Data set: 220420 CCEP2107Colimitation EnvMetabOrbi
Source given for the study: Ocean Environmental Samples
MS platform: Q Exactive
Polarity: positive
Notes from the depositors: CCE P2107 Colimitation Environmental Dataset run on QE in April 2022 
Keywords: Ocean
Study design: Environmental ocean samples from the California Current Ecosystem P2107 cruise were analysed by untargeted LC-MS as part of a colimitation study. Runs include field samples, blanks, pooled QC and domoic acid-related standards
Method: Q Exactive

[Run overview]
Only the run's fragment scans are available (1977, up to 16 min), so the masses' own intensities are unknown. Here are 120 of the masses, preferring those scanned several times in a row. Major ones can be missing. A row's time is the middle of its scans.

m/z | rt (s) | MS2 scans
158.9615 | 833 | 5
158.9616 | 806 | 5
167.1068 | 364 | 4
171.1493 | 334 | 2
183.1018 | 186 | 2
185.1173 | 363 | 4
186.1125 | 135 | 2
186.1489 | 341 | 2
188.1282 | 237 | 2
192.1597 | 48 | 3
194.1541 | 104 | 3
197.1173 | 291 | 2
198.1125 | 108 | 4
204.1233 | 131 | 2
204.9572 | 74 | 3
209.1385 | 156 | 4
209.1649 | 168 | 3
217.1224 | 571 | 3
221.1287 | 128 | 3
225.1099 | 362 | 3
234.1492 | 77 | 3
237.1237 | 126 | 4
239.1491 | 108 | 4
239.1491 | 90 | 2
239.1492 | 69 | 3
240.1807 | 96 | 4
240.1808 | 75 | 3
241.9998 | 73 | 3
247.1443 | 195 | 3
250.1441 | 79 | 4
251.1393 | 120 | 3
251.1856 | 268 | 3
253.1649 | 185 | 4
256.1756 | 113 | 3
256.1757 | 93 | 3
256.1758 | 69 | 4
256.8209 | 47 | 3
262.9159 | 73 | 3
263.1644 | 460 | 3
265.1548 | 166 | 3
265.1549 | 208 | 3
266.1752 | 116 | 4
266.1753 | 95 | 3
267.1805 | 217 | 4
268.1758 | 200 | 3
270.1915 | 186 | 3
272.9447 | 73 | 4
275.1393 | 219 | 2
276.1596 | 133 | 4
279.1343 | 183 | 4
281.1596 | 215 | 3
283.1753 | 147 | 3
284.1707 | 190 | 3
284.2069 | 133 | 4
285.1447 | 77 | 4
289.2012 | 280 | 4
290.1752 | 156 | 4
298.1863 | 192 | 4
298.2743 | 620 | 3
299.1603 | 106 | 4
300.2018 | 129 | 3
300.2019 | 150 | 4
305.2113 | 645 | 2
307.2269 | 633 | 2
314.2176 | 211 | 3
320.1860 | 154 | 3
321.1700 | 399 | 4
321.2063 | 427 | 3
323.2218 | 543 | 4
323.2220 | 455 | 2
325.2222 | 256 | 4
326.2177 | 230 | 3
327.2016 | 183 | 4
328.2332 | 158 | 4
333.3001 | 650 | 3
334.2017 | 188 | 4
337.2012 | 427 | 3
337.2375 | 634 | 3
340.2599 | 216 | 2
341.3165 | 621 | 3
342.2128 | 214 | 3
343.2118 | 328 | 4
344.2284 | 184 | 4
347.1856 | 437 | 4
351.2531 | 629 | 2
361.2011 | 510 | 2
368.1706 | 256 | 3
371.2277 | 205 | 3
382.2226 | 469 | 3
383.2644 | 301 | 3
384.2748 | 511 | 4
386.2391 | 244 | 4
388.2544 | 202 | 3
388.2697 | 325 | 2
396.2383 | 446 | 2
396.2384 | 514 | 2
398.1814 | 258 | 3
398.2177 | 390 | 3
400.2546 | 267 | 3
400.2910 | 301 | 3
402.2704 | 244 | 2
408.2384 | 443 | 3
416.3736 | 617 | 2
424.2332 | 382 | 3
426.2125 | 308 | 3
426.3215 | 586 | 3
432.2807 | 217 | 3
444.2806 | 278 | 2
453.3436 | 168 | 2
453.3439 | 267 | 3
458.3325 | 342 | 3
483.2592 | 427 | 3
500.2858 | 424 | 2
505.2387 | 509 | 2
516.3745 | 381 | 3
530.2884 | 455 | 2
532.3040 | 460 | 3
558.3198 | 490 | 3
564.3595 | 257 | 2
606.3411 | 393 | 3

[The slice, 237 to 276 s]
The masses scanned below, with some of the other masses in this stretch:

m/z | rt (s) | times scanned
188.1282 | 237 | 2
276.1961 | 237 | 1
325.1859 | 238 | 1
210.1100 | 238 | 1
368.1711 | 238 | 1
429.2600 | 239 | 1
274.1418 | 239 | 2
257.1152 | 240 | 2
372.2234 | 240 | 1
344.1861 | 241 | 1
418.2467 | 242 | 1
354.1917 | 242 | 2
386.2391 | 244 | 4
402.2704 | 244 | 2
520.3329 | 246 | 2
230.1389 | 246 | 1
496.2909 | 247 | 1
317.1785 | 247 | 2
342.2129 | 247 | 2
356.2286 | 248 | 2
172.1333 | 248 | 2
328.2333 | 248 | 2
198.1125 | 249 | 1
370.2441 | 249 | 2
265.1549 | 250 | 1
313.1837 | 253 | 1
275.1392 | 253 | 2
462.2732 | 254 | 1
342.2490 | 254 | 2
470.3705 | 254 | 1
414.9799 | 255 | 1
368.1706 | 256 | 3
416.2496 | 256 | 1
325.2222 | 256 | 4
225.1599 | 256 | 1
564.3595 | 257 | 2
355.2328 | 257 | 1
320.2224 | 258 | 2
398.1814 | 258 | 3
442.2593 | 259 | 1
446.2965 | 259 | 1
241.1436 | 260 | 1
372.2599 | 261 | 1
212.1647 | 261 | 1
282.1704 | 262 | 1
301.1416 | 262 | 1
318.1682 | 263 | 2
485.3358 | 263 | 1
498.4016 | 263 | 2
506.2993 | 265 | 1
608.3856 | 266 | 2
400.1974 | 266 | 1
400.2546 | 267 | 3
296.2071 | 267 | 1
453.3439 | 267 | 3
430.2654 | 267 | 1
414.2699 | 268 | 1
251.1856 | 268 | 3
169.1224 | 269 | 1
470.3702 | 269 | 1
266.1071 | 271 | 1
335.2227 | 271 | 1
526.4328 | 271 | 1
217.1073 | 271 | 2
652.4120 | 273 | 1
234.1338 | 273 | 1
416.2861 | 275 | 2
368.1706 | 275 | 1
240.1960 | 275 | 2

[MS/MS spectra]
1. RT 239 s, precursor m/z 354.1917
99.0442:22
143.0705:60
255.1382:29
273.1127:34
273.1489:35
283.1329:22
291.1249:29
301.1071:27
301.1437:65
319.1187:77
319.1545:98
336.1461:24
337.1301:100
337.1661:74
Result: Precursor loses NH3 to 337.1661, H2O + NH3 to 319.1545. Low-mass fragments fit 143.0705 C7H11O3+, 99.0442 C5H7O2+.

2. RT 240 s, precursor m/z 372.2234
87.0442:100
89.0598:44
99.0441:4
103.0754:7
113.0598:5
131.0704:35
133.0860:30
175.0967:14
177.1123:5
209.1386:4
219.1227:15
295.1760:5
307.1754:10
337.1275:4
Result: C15H34NO9+; most likely C15H30O9 as [M+NH4]+. No structure assigned.
Peaks: 87.0442 C4H7O2+; 89.0598 C4H9O2+; 103.0754 C5H11O2+; 113.0598 C6H9O2+; 131.0704 C6H11O3+; 133.0860 C6H13O3+; 175.0967 C8H15O4+; 177.1123 C8H17O4+; 295.1760 C13H27O7+ (loss of C2H7NO2); 307.1754 C14H27O7+
Possible structures for C15H30O9 [M+NH4]+ (probability): O=C(O)CCOCCOCCOCCOCCOCCOCCO, p=12%; CC(=O)OCCOCCOCCOCCOCCOCCOCO (in silico), p=5%; CC(=O)OCOCCOCCOCCOCCOCCOCCO (in silico), p=4%; other, p=79%

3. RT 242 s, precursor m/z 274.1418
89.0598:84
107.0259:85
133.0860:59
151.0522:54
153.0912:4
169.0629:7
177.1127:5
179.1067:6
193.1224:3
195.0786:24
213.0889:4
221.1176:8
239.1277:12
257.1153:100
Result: Likely 2-[2-[2-[2-(2-chloroethoxy)ethoxy]ethoxy]ethoxy]ethanol, OCCOCCOCCOCCOCCCl (C10H21ClO5, [M+NH4]+).
Peaks: 89.0598 C4H9O2+ (piece *CCOCCO); 107.0259 C4H8ClO+ (piece *CCOCCCl); 133.0860 C6H13O3+ (piece *CCOCCOCCO); 169.0629 C6H14ClO3+ (piece *OCCOCCOCCCl); 177.1127 C8H17O4+ (piece *CCOCCOCCOCCO); 195.0786 C8H16ClO3+ (piece *CCOCCOCCOCCCl); 257.1153 C10H22ClO5+ (loss of NH3)
Possible structures for C10H21ClO5 [M+NH4]+ (probability): 2-[2-[2-[2-(2-chloroethoxy)ethoxy]ethoxy]ethoxy]ethanol, OCCOCCOCCOCCOCCCl, p=72%; other, p=28%

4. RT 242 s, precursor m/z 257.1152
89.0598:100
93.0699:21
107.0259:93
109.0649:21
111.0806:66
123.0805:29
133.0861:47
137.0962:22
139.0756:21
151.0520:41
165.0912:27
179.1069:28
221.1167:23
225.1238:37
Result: Elutes with scan 3, and together they fit one molecule, C10H21ClO5, as [M+NH4]+ there and [M+H]+ here. [M+H]+ of C10H21ClO5; best candidate, uncertain: 2-[2-[2-[2-(2-chloroethoxy)ethoxy]ethoxy]ethoxy]ethanol, OCCOCCOCCOCCOCCCl.
Peaks: 89.0598 C4H9O2+; 93.0699 C7H9+; 107.0259 C4H8ClO+; 109.0649 C7H9O+; 111.0806 C7H11O+; 123.0805 C8H11O+; 133.0861 C6H13O3+; 137.0962 C9H13O+; 139.0756 C8H11O2+; 151.0520 C6H12ClO2+
Possible structures for C10H21ClO5 [M+H]+ (probability): 2-[2-[2-[2-(2-chloroethoxy)ethoxy]ethoxy]ethoxy]ethanol, OCCOCCOCCOCCOCCCl, p=50%; other, p=50%

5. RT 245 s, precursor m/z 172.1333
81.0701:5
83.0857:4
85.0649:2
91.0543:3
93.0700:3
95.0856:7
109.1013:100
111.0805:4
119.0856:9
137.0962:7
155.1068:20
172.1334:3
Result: C9H18NO2+; most likely C9H14O2 as [M+NH4]+. No structure assigned.
Peaks: 81.0701 C6H9+ (loss of C3H9NO2); 83.0857 C6H11+ (loss of C3H7NO2); 95.0856 C7H11+ (loss of C2H7NO2); 109.1013 C8H13+ (loss of CH5NO2); 111.0805 C7H11O+ (loss of C2H7NO); 119.0856 C9H11+ (loss of 2 H2O + NH3); 137.0962 C9H13O+ (loss of H2O + NH3); 155.1068 C9H15O2+ (loss of NH3); 172.1334 C9H18NO2+ (precursor)

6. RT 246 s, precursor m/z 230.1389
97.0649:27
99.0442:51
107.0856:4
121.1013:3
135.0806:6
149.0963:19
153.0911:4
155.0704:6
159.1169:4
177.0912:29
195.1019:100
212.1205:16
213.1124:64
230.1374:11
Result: Composition C11H20NO4+; not identified further.
Peaks: 97.0649 C6H9O+; 99.0442 C5H7O2+; 107.0856 C8H11+; 135.0806 C9H11O+; 149.0963 C10H13O+; 153.0911 C9H13O2+ (loss of C2H7NO2); 155.0704 C8H11O3+ (loss of C3H9NO); 177.0912 C11H13O2+ (loss of 2 H2O + NH3); 195.1019 C11H15O3+ (loss of H2O + NH3); 213.1124 C11H17O4+ (loss of NH3); 230.1374 C11H20NO4+ (precursor)

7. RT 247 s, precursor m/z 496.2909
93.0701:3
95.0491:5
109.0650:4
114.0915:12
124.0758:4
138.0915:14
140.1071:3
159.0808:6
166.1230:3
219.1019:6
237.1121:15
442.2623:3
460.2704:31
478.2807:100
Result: Composition C26H42NO8+; not identified further.
Peaks: 95.0491 C6H7O+; 114.0915 C6H12NO+; 138.0915 C8H12NO+; 159.0808 C11H11O+; 219.1019 C13H15O3+; 237.1121 C13H17O4+; 460.2704 C26H38NO6+ (loss of 2 H2O); 478.2807 C26H40NO7+ (loss of H2O)

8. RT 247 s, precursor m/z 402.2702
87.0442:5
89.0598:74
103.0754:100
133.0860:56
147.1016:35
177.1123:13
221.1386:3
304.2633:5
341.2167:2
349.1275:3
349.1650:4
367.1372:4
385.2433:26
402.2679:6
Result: Likely COCCOCCOCCOCCOCCOCCOCCOCCO (C17H36O9, [M+NH4]+).
Peaks: 87.0442 C4H7O2+; 89.0598 C4H9O2+; 103.0754 C5H11O2+ (piece *CCOCCOC); 133.0860 C6H13O3+; 147.1016 C7H15O3+ (piece *CCOCCOCCOC); 177.1123 C8H17O4+; 385.2433 C17H37O9+ (loss of NH3); 402.2679 C17H40NO9+ (precursor)
Possible structures for C17H36O9 [M+NH4]+ (probability): COCCOCCOCCOCCOCCOCCOCCOCCO, p=76%; other, p=24%

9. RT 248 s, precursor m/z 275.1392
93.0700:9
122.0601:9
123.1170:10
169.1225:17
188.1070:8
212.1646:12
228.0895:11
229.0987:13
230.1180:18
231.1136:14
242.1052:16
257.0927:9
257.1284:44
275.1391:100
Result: Composition C15H19N2O3+; not identified further.
Peaks: 93.0700 C7H9+; 122.0601 C7H8NO+; 123.1170 C9H15+; 188.1070 C12H14NO+ (loss of C3H5NO2); 228.0895 C13H12N2O2+•; 230.1180 C14H16NO2+ (loss of CH3NO); 231.1136 C13H15N2O2+ (loss of C2H4O); 242.1052 C14H14N2O2+•; 257.1284 C15H17N2O2+ (loss of H2O); 275.1391 C15H19N2O3+ (precursor)

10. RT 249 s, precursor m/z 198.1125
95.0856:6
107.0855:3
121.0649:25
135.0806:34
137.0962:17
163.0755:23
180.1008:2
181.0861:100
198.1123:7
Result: Composition C10H16NO3+; not identified further.
Peaks: 95.0856 C7H11+; 121.0649 C8H9O+ (loss of C2H7NO2); 135.0806 C9H11O+ (loss of CH5NO2); 137.0962 C9H13O+ (loss of CH3NO2); 163.0755 C10H11O2+ (loss of H2O + NH3); 181.0861 C10H13O3+ (loss of NH3); 198.1123 C10H16NO3+ (precursor)

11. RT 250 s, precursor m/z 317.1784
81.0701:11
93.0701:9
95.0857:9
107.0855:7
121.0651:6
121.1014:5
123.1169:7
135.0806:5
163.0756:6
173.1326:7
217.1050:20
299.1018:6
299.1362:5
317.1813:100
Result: Low-mass fragments fit 173.1326 C13H17+, 123.1169 C9H15+, 121.1014 C9H13+, 107.0855 C8H11+, 95.0857 C7H11+, 93.0701 C7H9+, 81.0701 C6H9+. Formula candidates: C16H29O4S+ 0.17.

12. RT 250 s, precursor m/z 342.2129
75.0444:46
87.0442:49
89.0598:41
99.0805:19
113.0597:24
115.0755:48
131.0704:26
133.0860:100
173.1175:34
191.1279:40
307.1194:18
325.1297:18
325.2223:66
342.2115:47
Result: C14H32NO8+; most likely C14H28O8 as [M+NH4]+. No structure assigned.
Peaks: 75.0444 C3H7O2+; 87.0442 C4H7O2+; 89.0598 C4H9O2+; 99.0805 C6H11O+; 113.0597 C6H9O2+; 115.0755 C6H11O2+; 131.0704 C6H11O3+; 133.0860 C6H13O3+; 173.1175 C9H17O3+; 191.1279 C9H19O4+; 342.2115 C14H32NO8+ (precursor)

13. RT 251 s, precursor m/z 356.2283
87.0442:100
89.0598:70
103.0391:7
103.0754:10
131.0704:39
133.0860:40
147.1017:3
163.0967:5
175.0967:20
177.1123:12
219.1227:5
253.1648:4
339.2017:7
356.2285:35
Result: C15H34NO8+; most likely C15H30O8 as [M+NH4]+. No structure assigned.
Peaks: 87.0442 C4H7O2+; 89.0598 C4H9O2+; 103.0391 C4H7O3+; 103.0754 C5H11O2+; 131.0704 C6H11O3+; 133.0860 C6H13O3+; 163.0967 C7H15O4+; 175.0967 C8H15O4+; 177.1123 C8H17O4+; 253.1648 C11H25O6+; 339.2017 C15H31O8+ (loss of NH3); 356.2285 C15H34NO8+ (precursor)
Possible structures for C15H30O8 [M+NH4]+ (probability): COCCOCCOCCOCCOCCOCCC(=O)OC, p=40%; COCCOCCOCCOCCOCCOCCOCC=O, p=4%; other, p=56%

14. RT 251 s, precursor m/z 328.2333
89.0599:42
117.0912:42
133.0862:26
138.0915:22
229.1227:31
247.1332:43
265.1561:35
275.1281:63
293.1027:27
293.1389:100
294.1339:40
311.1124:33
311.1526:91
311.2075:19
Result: Composition C14H34NO7+; not identified further. This scan alone may not settle the call. Some main peaks are unassigned, so the spectrum may be mixed.

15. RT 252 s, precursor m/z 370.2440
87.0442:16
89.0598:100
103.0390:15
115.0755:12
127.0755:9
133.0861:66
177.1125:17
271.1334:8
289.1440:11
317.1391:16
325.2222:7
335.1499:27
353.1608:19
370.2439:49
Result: C16H36NO8+; most likely C16H32O8 as [M+NH4]+. No structure assigned.
Peaks: 87.0442 C4H7O2+; 89.0598 C4H9O2+; 103.0390 C4H7O3+; 115.0755 C6H11O2+; 127.0755 C7H11O2+; 133.0861 C6H13O3+; 177.1125 C8H17O4+; 325.2222 C15H33O7+ (loss of CH3NO); 370.2439 C16H36NO8+ (precursor)

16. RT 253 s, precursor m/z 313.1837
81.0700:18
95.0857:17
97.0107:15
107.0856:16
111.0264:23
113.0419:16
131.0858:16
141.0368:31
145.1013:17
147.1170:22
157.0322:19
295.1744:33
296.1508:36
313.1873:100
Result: Precursor loses H2O to 295.1744. Low-mass fragments fit 147.1170 C11H15+, 107.0856 C8H11+, 95.0857 C7H11+, 81.0700 C6H9+.

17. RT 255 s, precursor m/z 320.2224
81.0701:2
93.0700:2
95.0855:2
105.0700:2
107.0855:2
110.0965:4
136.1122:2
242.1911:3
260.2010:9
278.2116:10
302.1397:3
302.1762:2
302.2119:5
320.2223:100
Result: Composition C19H30NO3+; not identified further.
Peaks: 81.0701 C6H9+; 93.0700 C7H9+; 95.0855 C7H11+; 105.0700 C8H9+; 107.0855 C8H11+; 110.0965 C7H12N+; 136.1122 C9H14N+; 242.1911 C17H24N+ (loss of C2H6O3); 260.2010 C17H26NO+ (loss of C2H4O2); 278.2116 C17H28NO2+ (loss of C2H2O); 302.2119 C19H28NO2+ (loss of H2O); 320.2223 C19H30NO3+ (precursor)

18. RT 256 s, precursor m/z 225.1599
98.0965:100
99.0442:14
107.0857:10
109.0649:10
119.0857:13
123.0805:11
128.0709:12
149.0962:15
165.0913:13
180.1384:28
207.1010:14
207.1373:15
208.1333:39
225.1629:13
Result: Composition C12H21N2O2+; not identified further.
Peaks: 98.0965 C6H12N+; 99.0442 C5H7O2+; 107.0857 C8H11+; 109.0649 C7H9O+; 119.0857 C9H11+; 123.0805 C8H11O+; 128.0709 C6H10NO2+ (loss of C6H11N); 149.0962 C10H13O+ (loss of C2H8N2O); 165.0913 C10H13O2+ (loss of C2H8N2); 180.1384 C11H18NO+ (loss of CH3NO); 208.1333 C12H18NO2+ (loss of NH3)

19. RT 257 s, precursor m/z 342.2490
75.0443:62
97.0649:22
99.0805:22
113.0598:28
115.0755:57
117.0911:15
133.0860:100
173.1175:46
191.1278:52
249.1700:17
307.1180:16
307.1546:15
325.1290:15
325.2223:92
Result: C15H36NO7+; most likely C15H32O7 as [M+NH4]+. No structure assigned.
Peaks: 75.0443 C3H7O2+; 97.0649 C6H9O+; 99.0805 C6H11O+; 113.0598 C6H9O2+; 115.0755 C6H11O2+; 117.0911 C6H13O2+; 133.0860 C6H13O3+; 173.1175 C9H17O3+; 249.1700 C12H25O5+; 325.2223 C15H33O7+ (loss of NH3)
Possible structures for C15H32O7 [M+NH4]+ (probability): CC(O)COCC(COCC(C)OCC(C)O)OCC(C)O, p=12%; other, p=88%

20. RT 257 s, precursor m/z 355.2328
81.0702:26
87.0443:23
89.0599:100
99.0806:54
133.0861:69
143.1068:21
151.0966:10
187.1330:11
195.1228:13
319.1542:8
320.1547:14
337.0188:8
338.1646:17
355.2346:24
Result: C16H35O8+; most likely C16H34O8 as [M+H]+. No structure assigned.
Peaks: 81.0702 C6H9+; 87.0443 C4H7O2+; 89.0599 C4H9O2+; 99.0806 C6H11O+; 133.0861 C6H13O3+; 143.1068 C8H15O2+; 151.0966 C6H15O4+; 187.1330 C10H19O3+; 195.1228 C8H19O5+; 355.2346 C16H35O8+ (precursor)

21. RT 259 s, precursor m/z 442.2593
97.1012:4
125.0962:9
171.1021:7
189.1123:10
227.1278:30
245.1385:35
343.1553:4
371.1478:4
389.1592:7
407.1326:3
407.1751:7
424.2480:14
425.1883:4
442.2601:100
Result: Tentative composition C26H36NO5+.
Peaks: 97.1012 C7H13+; 125.0962 C8H13O+; 171.1021 C9H15O3+; 189.1123 C9H17O4+; 227.1278 C12H19O4+; 245.1385 C12H21O5+; 343.1553 C20H23O5+ (loss of C6H13N); 424.2480 C26H34NO4+ (loss of H2O); 442.2601 C26H36NO5+ (precursor)

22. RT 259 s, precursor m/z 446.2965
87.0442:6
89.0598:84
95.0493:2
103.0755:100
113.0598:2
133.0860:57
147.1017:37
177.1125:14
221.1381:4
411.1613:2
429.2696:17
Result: C19H44NO10+; most likely C19H40O10 as [M+NH4]+. No structure assigned. Class: Organooxygen compounds.
Peaks: 87.0442 C4H7O2+; 89.0598 C4H9O2+; 103.0755 C5H11O2+; 133.0860 C6H13O3+; 147.1017 C7H15O3+; 177.1125 C8H17O4+; 429.2696 C19H41O10+ (loss of NH3)
Possible structures for C19H40O10 [M+NH4]+ (probability): nonaethylene glycol monomethyl ether, COCCOCCOCCOCCOCCOCCOCCOCCOCCO, p=50%; other, p=50%

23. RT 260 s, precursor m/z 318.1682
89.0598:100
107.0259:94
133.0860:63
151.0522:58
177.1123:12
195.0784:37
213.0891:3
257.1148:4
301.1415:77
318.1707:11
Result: [M+NH4]+ of C12H25ClO6; best candidate, uncertain: OCCOCCOCCOCCOCCOCCCl.
Peaks: 89.0598 C4H9O2+; 107.0259 C4H8ClO+; 133.0860 C6H13O3+; 151.0522 C6H12ClO2+; 301.1415 C12H26ClO6+ (loss of NH3); 318.1707 C12H29ClNO6+ (precursor)
Possible structures for C12H25ClO6 [M+NH4]+ (probability): OCCOCCOCCOCCOCCOCCCl, p=55%; other, p=45%

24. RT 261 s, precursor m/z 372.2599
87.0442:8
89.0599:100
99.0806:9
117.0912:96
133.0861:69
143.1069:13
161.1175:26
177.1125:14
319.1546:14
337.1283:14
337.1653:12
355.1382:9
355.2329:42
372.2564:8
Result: Elutes with scan 20, and the two masses fit one molecule, C16H34O8, as [M+H]+ there and [M+NH4]+ here. The ion is then C16H38NO8+.
Peaks: 87.0442 C4H7O2+; 89.0599 C4H9O2+; 99.0806 C6H11O+; 117.0912 C6H13O2+; 133.0861 C6H13O3+; 143.1069 C8H15O2+; 161.1175 C8H17O3+; 177.1125 C8H17O4+; 355.2329 C16H35O8+ (loss of NH3); 372.2564 C16H38NO8+ (precursor)
Possible structures for C16H34O8 [M+NH4]+ (probability): CCOCCOCCOCCOCCOCCOCCOCCO, p=44%; other, p=56%

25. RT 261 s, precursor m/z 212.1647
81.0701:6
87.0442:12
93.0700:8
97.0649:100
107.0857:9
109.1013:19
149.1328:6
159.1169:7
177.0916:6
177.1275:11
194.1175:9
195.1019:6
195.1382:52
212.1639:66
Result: Composition C12H22NO2+; not identified further.
Peaks: 81.0701 C6H9+; 87.0442 C4H7O2+; 93.0700 C7H9+; 97.0649 C6H9O+; 107.0857 C8H11+; 109.1013 C8H13+; 149.1328 C11H17+ (loss of CH5NO2); 159.1169 C12H15+ (loss of 2 H2O + NH3); 177.1275 C12H17O+ (loss of H2O + NH3); 195.1382 C12H19O2+ (loss of NH3); 212.1639 C12H22NO2+ (precursor)

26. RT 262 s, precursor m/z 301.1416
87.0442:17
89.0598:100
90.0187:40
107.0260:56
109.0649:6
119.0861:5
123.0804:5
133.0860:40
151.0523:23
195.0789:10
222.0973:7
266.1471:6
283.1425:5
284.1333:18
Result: Comes out with scan 23, and together they fit one molecule, C12H25ClO6, as [M+NH4]+ there and [M+H]+ here. That would make the ion C12H26ClO6+.
Peaks: 87.0442 C4H7O2+; 89.0598 C4H9O2+; 107.0260 C4H8ClO+; 109.0649 C7H9O+; 119.0861 C9H11+; 123.0804 C8H11O+; 133.0860 C6H13O3+; 151.0523 C6H12ClO2+; 195.0789 C8H16ClO3+
Possible structures for C12H25ClO6 [M+H]+ (probability): OCCOCCOCCOCCOCCOCCCl, p=48%; other, p=52%

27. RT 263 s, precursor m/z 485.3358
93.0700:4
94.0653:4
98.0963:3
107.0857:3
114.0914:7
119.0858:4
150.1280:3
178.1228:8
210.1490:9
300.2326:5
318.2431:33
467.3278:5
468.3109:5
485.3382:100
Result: Composition C29H45N2O4+; not identified further.
Peaks: 93.0700 C7H9+; 94.0653 C6H8N+; 98.0963 C6H12N+; 107.0857 C8H11+; 114.0914 C6H12NO+; 119.0858 C9H11+; 150.1280 C10H16N+; 178.1228 C11H16NO+; 210.1490 C12H20NO2+; 300.2326 C20H30NO+; 318.2431 C20H32NO2+; 467.3278 C29H43N2O3+ (loss of H2O); 468.3109 C29H42NO4+ (loss of NH3); 485.3382 C29H45N2O4+ (precursor)

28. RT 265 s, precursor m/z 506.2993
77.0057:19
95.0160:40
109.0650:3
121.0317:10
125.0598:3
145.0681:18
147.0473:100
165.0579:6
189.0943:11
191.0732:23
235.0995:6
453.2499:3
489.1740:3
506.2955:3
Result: Tentative composition C25H45KN3O5+. Another ion of the same compound would help confirm this. Some main peaks are unassigned, so the spectrum may be mixed.

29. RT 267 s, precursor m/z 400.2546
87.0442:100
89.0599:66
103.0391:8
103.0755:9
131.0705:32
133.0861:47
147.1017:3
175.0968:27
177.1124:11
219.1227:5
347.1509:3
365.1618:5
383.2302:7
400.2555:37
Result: C17H38NO9+; most likely C17H34O9 as [M+NH4]+. No structure assigned.
Peaks: 87.0442 C4H7O2+; 89.0599 C4H9O2+; 103.0391 C4H7O3+; 103.0755 C5H11O2+; 131.0705 C6H11O3+; 133.0861 C6H13O3+; 175.0968 C8H15O4+; 177.1124 C8H17O4+; 219.1227 C10H19O5+; 400.2555 C17H38NO9+ (precursor)

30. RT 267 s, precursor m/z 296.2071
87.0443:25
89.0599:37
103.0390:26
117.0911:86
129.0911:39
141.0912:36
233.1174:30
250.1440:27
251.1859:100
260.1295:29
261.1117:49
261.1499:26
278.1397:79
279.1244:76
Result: Composition C13H30NO6+; not identified further. This scan alone may not settle the call.

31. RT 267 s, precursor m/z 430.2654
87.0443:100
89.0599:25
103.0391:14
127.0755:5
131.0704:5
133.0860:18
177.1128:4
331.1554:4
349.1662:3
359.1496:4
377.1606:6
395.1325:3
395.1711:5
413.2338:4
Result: C18H40NO10+; most likely C18H36O10 as [M+NH4]+. No structure assigned.
Peaks: 87.0443 C4H7O2+; 89.0599 C4H9O2+; 103.0391 C4H7O3+; 127.0755 C7H11O2+; 131.0704 C6H11O3+; 133.0860 C6H13O3+
Possible structures for C18H36O10 [M+NH4]+ (probability): CC(=O)OCCOCCOCCOCCOCCOCCOCCOCCO (in silico), p=19%; OCCOCCOCCOC=COCCOCCOCCOCCOCCO, p=4%; other, p=77%

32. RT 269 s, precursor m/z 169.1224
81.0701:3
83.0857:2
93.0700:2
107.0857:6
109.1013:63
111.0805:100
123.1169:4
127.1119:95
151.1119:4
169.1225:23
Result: Composition C10H17O2+; not identified further.
Peaks: 107.0857 C8H11+ (loss of C2H6O2); 109.1013 C8H13+ (loss of C2H4O2); 111.0805 C7H11O+ (loss of C3H6O); 123.1169 C9H15+ (loss of CH2O2); 127.1119 C8H15O+ (loss of C2H2O); 169.1225 C10H17O2+ (precursor)

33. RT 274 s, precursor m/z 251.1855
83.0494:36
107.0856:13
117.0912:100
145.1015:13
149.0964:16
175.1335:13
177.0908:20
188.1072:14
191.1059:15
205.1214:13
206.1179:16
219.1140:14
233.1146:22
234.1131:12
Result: C12H27O5+; most likely C12H26O5 as [M+H]+. No structure assigned.
Peaks: 83.0494 C5H7O+; 107.0856 C8H11+; 117.0912 C6H13O2+; 149.0964 C10H13O+; 175.1335 C9H19O3+ (loss of C3H8O2)

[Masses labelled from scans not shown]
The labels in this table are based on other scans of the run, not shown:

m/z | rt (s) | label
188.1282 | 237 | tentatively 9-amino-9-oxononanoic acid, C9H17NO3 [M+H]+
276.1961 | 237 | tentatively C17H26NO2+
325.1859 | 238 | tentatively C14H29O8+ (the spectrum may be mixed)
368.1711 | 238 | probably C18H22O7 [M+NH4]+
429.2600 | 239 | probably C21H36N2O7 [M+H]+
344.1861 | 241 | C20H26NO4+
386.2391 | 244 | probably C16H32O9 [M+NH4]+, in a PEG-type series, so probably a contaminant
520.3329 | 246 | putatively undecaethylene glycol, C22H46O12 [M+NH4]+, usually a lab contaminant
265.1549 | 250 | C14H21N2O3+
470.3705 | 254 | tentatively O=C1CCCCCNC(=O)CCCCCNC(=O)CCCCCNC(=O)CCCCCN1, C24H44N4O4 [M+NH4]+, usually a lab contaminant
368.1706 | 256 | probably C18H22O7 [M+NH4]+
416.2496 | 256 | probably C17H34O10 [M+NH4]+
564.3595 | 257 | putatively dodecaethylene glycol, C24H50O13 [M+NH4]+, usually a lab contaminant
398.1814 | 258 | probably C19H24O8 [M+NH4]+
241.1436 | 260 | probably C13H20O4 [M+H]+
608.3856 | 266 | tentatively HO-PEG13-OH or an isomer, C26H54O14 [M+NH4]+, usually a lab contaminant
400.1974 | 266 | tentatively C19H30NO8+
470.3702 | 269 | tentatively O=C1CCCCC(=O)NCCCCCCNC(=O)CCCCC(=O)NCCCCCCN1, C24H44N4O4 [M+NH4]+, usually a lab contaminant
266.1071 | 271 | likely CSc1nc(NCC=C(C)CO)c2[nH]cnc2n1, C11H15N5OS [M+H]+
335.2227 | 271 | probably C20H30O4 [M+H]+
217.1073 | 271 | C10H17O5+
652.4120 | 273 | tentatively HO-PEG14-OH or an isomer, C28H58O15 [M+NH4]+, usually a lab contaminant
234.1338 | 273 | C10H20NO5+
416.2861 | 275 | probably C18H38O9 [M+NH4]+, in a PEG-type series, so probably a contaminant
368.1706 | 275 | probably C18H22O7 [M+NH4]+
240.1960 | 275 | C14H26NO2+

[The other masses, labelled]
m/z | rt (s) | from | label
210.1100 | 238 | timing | probably [M+Na]+ of the molecule that gives 188.1282 (tentatively 9-amino-9-oxononanoic acid)
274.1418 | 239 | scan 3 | likely 2-[2-[2-[2-(2-chloroethoxy)ethoxy]ethoxy]ethoxy]ethanol, C10H21ClO5 [M+NH4]+, usually a lab contaminant
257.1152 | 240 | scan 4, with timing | probably [M+H]+ of the molecule that gives 274.1418 (C10H21ClO5), usually a lab contaminant
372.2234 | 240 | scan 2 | probably C15H30O9 [M+NH4]+
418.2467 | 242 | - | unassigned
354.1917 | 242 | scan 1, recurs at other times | unassigned (perhaps background, or a peak's tail)
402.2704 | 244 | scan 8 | likely COCCOCCOCCOCCOCCOCCOCCOCCO, C17H36O9 [M+NH4]+, usually a lab contaminant
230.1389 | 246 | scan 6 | C11H20NO4+
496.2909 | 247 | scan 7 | C26H42NO8+
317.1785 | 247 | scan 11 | unassigned
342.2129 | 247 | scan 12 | probably C14H28O8 [M+NH4]+, in a PEG-type series, so probably a contaminant
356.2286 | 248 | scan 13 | probably C15H30O8 [M+NH4]+, in a PEG-type series, so probably a contaminant
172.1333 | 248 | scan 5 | probably C9H14O2 [M+NH4]+
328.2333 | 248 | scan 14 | probably C14H34NO7+ (the spectrum may be mixed), in a PEG-type series, so probably a contaminant
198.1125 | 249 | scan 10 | C10H16NO3+
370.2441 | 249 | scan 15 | probably C16H32O8 [M+NH4]+
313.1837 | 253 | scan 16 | unassigned
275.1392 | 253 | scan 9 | C15H19N2O3+
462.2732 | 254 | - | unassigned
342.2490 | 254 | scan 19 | probably C15H32O7 [M+NH4]+
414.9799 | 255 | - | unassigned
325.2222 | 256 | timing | probably [M+H]+ of the molecule that gives 342.2490 (C15H32O7)
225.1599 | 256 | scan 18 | C12H21N2O2+
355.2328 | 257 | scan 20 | probably C16H34O8 [M+H]+
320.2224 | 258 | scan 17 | C19H30NO3+
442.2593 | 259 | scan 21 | tentatively C26H36NO5+
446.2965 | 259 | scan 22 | probably C19H40O10 [M+NH4]+, in a PEG-type series, so probably a contaminant
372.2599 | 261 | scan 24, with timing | probably [M+NH4]+ of the molecule that gives 355.2328 (C16H34O8)
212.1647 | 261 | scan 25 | C12H22NO2+
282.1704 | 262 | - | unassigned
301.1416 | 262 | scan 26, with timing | probably [M+H]+ of the molecule that gives 318.1682 (tentatively OCCOCCOCCOCCOCCOCCCl), usually a lab contaminant
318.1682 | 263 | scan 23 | tentatively OCCOCCOCCOCCOCCOCCCl, C12H25ClO6 [M+NH4]+, usually a lab contaminant
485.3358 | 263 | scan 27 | C29H45N2O4+
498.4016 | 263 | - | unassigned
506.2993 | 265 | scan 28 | tentatively C25H45KN3O5+ (the spectrum may be mixed)
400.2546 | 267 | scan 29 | probably C17H34O9 [M+NH4]+, in a PEG-type series, so probably a contaminant
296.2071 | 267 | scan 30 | probably C13H30NO6+
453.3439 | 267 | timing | probably [M+H]+ of the molecule that gives 470.3702 (tentatively O=C1CCCCC(=O)NCCCCCCNC(=O)CCCCC(=O)NCCCCCCN1), usually a lab contaminant
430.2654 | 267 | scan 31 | probably C18H36O10 [M+NH4]+, in a PEG-type series, so probably a contaminant
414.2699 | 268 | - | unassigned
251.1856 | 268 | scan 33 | probably C12H26O5 [M+H]+
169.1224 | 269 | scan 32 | C10H17O2+
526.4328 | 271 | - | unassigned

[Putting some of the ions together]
- At 237 s, 2 masses probably come from one molecule, tentatively 9-amino-9-oxononanoic acid (C9H17NO3): 188.1282 [M+H]+ and 210.1100 [M+Na]+.
- At 239 s, 2 masses probably come from one molecule, likely 2-[2-[2-[2-(2-chloroethoxy)ethoxy]ethoxy]ethoxy]ethanol (C10H21ClO5), usually a lab contaminant: 274.1418 [M+NH4]+ and 257.1152 [M+H]+.
- At 254 s, 2 masses probably come from one molecule, C15H32O7: 342.2490 [M+NH4]+ and 325.2222 [M+H]+.
- At 257 s, 2 masses probably come from one molecule, C16H34O8: 355.2328 [M+H]+ and 372.2599 [M+NH4]+.
- At 263 s, 2 masses probably come from one molecule, tentatively OCCOCCOCCOCCOCCOCCCl (C12H25ClO6), usually a lab contaminant: 318.1682 [M+NH4]+ and 301.1416 [M+H]+.
- At 269 s, 2 masses probably come from one molecule, tentatively O=C1CCCCC(=O)NCCCCCCNC(=O)CCCCC(=O)NCCCCCCN1 (C24H44N4O4), usually a lab contaminant: 470.3702 [M+NH4]+ and 453.3439 [M+H]+.